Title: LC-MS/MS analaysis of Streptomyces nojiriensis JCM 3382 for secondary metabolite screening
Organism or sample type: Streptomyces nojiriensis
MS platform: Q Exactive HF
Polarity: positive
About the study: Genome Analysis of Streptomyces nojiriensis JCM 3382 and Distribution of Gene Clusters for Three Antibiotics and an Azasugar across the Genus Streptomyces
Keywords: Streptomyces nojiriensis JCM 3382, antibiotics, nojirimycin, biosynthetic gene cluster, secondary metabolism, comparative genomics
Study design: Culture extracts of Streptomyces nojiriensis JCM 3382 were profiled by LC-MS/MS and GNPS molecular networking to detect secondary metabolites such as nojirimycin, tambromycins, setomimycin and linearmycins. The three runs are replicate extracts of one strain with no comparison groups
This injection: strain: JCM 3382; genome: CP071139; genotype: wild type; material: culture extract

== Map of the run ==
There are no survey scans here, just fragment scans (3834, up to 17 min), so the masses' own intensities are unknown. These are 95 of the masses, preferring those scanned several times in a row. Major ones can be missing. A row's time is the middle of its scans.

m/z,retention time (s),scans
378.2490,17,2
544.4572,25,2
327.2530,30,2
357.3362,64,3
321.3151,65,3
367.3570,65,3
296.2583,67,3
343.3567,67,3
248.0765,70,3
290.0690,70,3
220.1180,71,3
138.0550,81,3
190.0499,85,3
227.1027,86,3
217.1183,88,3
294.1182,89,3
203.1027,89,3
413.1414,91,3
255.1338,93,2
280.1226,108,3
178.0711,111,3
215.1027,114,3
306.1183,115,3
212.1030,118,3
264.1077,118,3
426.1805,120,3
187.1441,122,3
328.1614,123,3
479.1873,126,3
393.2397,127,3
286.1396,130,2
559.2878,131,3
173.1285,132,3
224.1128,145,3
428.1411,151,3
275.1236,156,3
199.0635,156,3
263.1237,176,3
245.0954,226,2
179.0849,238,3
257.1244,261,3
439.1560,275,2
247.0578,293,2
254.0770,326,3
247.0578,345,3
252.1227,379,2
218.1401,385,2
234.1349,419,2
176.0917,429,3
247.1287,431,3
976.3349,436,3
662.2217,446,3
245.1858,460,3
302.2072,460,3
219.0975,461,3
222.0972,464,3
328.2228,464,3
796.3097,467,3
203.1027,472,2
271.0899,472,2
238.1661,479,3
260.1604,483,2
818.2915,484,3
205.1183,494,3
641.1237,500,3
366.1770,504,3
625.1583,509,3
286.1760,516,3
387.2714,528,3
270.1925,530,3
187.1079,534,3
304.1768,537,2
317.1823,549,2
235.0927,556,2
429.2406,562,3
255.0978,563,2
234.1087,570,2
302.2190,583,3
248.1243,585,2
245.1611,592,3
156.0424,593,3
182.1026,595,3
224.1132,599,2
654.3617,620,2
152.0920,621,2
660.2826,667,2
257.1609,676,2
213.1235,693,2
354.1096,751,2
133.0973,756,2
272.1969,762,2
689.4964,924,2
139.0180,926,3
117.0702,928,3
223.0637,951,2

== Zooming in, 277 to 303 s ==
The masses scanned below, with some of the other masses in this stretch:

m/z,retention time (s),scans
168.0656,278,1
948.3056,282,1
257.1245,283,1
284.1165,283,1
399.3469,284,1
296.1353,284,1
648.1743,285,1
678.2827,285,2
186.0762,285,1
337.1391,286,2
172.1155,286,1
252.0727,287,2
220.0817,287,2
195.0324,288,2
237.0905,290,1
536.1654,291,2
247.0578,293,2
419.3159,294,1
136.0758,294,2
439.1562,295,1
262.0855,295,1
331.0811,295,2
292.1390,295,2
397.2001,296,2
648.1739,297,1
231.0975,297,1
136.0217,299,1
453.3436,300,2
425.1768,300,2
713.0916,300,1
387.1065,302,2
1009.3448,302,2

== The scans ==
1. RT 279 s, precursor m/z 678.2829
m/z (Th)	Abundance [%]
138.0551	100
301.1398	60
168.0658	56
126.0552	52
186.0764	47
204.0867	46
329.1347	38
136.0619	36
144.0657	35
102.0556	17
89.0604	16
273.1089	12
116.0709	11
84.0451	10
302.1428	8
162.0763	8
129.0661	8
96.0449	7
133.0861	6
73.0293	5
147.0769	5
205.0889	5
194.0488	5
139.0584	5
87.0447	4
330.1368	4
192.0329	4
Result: Composition C27H44N5O15+; not identified further.

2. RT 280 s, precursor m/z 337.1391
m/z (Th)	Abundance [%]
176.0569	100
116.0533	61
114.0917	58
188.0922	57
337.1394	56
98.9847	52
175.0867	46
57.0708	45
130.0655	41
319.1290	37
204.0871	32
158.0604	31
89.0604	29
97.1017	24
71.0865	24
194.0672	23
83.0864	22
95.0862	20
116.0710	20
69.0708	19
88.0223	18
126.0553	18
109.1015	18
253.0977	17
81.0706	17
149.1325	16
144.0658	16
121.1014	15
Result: Mass differences fit H2O to 319.1290, C6H10O5 to 175.0867. By mass alone: 130.0655 C9H8N+, 114.0917 C6H12NO+, 97.1017 C7H13+, 95.0862 C7H11+, 89.0604 C4H9O2+.

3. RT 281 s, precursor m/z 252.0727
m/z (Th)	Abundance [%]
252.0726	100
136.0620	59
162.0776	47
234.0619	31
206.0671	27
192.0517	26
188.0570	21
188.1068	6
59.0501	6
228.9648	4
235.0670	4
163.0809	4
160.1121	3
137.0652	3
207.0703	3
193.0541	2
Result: [M+H]+ of C9H9N5O4; best candidate, uncertain: 2-(9H-purin-6-ylamino)butanedioic acid, O=C(O)CC(Nc1ncnc2[nH]cnc12)C(=O)O. Class: Carboxylic acids and derivatives.
Ranked candidates for C9H9N5O4 [M+H]+:
2-(9H-purin-6-ylamino)butanedioic acid, O=C(O)CC(Nc1ncnc2[nH]cnc12)C(=O)O, p=0.68
none of these, p=0.32

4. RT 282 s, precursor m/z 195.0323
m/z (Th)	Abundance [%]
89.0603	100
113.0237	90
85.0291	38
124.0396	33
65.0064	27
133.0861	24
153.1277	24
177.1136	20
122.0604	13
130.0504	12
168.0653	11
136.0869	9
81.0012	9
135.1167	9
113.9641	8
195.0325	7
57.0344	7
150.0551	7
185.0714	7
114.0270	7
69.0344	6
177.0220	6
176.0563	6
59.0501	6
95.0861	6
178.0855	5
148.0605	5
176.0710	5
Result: Likely formula C6H10O5S ([M+H]+, ion C6H11O5S+).

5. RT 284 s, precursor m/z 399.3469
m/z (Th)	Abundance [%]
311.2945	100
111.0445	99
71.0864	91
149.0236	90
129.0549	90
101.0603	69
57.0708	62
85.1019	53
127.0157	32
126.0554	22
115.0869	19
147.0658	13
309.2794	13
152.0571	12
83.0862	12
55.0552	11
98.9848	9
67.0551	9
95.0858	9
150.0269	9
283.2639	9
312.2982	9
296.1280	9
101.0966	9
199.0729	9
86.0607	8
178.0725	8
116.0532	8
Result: Likely formula C24H46O4 ([M+H]+, ion C24H47O4+). Class: Fatty Acyls.
Ranked candidates for C24H46O4 [M+H]+:
bis(7-methyloctyl) hexanedioate, CC(C)CCCCCCOC(=O)CCCCC(=O)OCCCCCCC(C)C, p=0.16
dinonyl hexanedioate, CCCCCCCCCOC(=O)CCCCC(=O)OCCCCCCCCC, p=0.03
none of these, p=0.81

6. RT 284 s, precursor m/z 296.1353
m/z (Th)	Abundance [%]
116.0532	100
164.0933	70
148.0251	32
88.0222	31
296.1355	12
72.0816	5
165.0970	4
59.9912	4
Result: Likely formula C12H17N5O4 ([M+H]+, ion C12H18N5O4+). Some main peaks are unassigned, so the spectrum may be mixed.

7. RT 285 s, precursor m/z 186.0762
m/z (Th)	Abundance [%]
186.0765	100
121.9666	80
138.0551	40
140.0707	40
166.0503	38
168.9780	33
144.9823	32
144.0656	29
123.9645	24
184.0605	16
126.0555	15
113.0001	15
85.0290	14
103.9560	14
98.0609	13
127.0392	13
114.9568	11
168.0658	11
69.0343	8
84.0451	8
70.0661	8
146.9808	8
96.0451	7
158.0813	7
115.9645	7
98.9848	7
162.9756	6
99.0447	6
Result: Composition C8H12NO4+; not identified further.

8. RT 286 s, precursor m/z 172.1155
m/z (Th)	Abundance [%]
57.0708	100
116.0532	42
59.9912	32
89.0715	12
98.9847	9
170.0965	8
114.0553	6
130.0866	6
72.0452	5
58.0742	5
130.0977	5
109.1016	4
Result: Tentative composition C9H18NS+. The call may need more than this one scan.
Ranked candidates for C9H17NS [M+H]+:
CC(C)CCCCCN=C=S (in silico), p=0.11
1-isothiocyanato-2,4,4-trimethylpentane, CC(CN=C=S)CC(C)(C)C, p=0.07
2-isothiocyanato-2,4,4-trimethylpentane, CC(C)(C)CC(C)(C)N=C=S, p=0.05
none of these, p=0.77

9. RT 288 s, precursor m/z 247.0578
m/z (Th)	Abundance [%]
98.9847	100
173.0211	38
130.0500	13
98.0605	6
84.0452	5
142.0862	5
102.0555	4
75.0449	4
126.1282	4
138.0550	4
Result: Formula candidates: C6H16O8P+, score 0.37. By mass alone: 142.0862 C7H12NO2+, 130.0500 C5H8NO3+, 98.0605 C5H8NO+.

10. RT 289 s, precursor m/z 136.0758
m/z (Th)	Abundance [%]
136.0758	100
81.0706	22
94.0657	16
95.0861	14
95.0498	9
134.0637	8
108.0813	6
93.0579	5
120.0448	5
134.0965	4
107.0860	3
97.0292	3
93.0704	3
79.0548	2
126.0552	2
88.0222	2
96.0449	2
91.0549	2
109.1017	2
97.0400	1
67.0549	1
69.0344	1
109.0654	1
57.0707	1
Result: Composition C8H10NO+; not identified further.

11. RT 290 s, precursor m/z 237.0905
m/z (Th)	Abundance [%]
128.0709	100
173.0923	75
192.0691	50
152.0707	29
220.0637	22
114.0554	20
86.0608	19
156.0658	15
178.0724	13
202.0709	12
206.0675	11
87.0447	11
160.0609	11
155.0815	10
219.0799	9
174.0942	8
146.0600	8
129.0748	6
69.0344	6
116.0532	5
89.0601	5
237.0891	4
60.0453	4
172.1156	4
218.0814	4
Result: Tentative composition C8H17N2O4S+.

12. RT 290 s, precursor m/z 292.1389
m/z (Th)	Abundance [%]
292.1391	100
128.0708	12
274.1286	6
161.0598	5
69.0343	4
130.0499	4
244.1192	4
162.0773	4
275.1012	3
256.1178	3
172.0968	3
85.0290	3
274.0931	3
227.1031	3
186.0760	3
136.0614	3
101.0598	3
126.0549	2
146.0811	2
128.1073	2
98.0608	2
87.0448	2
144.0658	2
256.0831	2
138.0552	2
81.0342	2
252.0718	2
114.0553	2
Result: Tentative composition C12H22NO7+.

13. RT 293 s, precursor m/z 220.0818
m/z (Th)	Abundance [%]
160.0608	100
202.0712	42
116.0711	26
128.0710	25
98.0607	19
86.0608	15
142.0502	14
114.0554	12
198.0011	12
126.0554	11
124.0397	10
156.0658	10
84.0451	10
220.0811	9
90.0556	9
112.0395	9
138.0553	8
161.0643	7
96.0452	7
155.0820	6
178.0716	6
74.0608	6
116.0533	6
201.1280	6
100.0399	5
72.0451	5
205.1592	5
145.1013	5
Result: Likely formula C8H13NO6 ([M+H]+, ion C8H14NO6+).
Ranked candidates for C8H13NO6 [M+H]+:
CC(=O)NC1C(=O)OC(CO)C(O)C1O, p=0.18
none of these, p=0.82

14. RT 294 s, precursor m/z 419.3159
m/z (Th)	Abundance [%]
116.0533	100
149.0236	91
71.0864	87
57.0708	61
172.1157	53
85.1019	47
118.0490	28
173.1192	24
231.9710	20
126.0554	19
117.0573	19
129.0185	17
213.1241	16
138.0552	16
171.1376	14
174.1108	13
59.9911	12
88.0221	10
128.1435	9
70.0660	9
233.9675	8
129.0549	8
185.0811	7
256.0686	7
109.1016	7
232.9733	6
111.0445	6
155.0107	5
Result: Likely formula C26H42O4 ([M+H]+, ion C26H43O4+).

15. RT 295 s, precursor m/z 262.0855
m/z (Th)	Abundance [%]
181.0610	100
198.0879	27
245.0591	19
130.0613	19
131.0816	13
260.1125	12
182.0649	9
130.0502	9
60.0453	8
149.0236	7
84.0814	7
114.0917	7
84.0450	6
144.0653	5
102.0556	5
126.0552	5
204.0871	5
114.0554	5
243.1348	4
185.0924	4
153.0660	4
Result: Tentative composition C9H16N3O4S+.

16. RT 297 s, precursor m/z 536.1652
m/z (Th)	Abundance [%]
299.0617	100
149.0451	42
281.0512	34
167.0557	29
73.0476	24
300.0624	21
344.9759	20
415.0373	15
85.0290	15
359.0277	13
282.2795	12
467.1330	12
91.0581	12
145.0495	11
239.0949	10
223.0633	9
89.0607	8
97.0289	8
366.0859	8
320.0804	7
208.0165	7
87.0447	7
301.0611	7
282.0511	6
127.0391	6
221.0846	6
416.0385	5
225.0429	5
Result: By mass alone: 149.0451 C5H9O5+, 127.0391 C6H7O3+, 97.0289 C5H5O2+, 87.0447 C4H7O2+, 85.0290 C4H5O2+.

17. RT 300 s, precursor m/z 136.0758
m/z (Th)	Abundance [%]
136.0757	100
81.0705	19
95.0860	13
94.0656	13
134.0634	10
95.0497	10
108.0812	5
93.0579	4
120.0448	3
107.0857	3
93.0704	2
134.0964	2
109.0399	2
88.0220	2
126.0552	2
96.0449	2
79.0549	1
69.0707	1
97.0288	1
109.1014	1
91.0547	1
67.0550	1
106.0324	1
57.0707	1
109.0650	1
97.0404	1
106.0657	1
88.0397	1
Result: Composition C8H10NO+; not identified further.

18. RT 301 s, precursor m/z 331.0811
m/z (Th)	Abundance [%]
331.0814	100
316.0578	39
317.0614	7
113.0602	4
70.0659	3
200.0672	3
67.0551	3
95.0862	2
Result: Tentative composition C17H15O7+. Class: Flavonoids.

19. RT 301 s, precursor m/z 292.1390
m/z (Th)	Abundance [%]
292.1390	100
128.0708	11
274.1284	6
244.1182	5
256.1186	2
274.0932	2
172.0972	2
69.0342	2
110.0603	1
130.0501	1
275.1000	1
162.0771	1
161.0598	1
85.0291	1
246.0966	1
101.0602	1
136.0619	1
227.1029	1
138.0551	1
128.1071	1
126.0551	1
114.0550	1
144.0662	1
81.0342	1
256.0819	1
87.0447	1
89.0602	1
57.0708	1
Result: Tentative composition C12H22NO7+.

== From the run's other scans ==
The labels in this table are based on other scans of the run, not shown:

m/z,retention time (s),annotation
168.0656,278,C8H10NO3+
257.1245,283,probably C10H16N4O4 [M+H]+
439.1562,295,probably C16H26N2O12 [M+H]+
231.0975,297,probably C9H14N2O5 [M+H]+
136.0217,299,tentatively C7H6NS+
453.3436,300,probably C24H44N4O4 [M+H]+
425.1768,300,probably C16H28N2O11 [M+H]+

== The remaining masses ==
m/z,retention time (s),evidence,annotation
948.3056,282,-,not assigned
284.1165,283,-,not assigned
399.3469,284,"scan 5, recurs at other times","probably C24H46O4 [M+H]+ (perhaps background, or a peak's tail)"
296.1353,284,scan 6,probably C12H17N5O4 [M+H]+ (the spectrum may be mixed)
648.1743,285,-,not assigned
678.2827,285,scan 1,C27H44N5O15+
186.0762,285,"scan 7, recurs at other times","probably C8H12NO4+ (perhaps background, or a peak's tail)"
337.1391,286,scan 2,not assigned
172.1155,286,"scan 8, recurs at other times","tentatively C9H18NS+ (perhaps background, or a peak's tail)"
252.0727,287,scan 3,"tentatively 2-(9H-purin-6-ylamino)butanedioic acid, C9H9N5O4 [M+H]+"
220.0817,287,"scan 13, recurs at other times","probably C8H13NO6 [M+H]+ (perhaps background, or a peak's tail)"
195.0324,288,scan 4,probably C6H10O5S [M+H]+
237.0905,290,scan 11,tentatively C8H17N2O4S+
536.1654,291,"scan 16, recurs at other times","not assigned (perhaps background, or a peak's tail)"
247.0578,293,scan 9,not assigned
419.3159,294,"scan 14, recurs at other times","probably C26H42O4 [M+H]+ (perhaps background, or a peak's tail)"
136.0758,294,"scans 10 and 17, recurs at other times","C8H10NO+ (perhaps background, or a peak's tail)"
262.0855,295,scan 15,tentatively C9H16N3O4S+
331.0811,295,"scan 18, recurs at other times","tentatively C17H15O7+ (perhaps background, or a peak's tail)"
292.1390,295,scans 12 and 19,tentatively C12H22NO7+
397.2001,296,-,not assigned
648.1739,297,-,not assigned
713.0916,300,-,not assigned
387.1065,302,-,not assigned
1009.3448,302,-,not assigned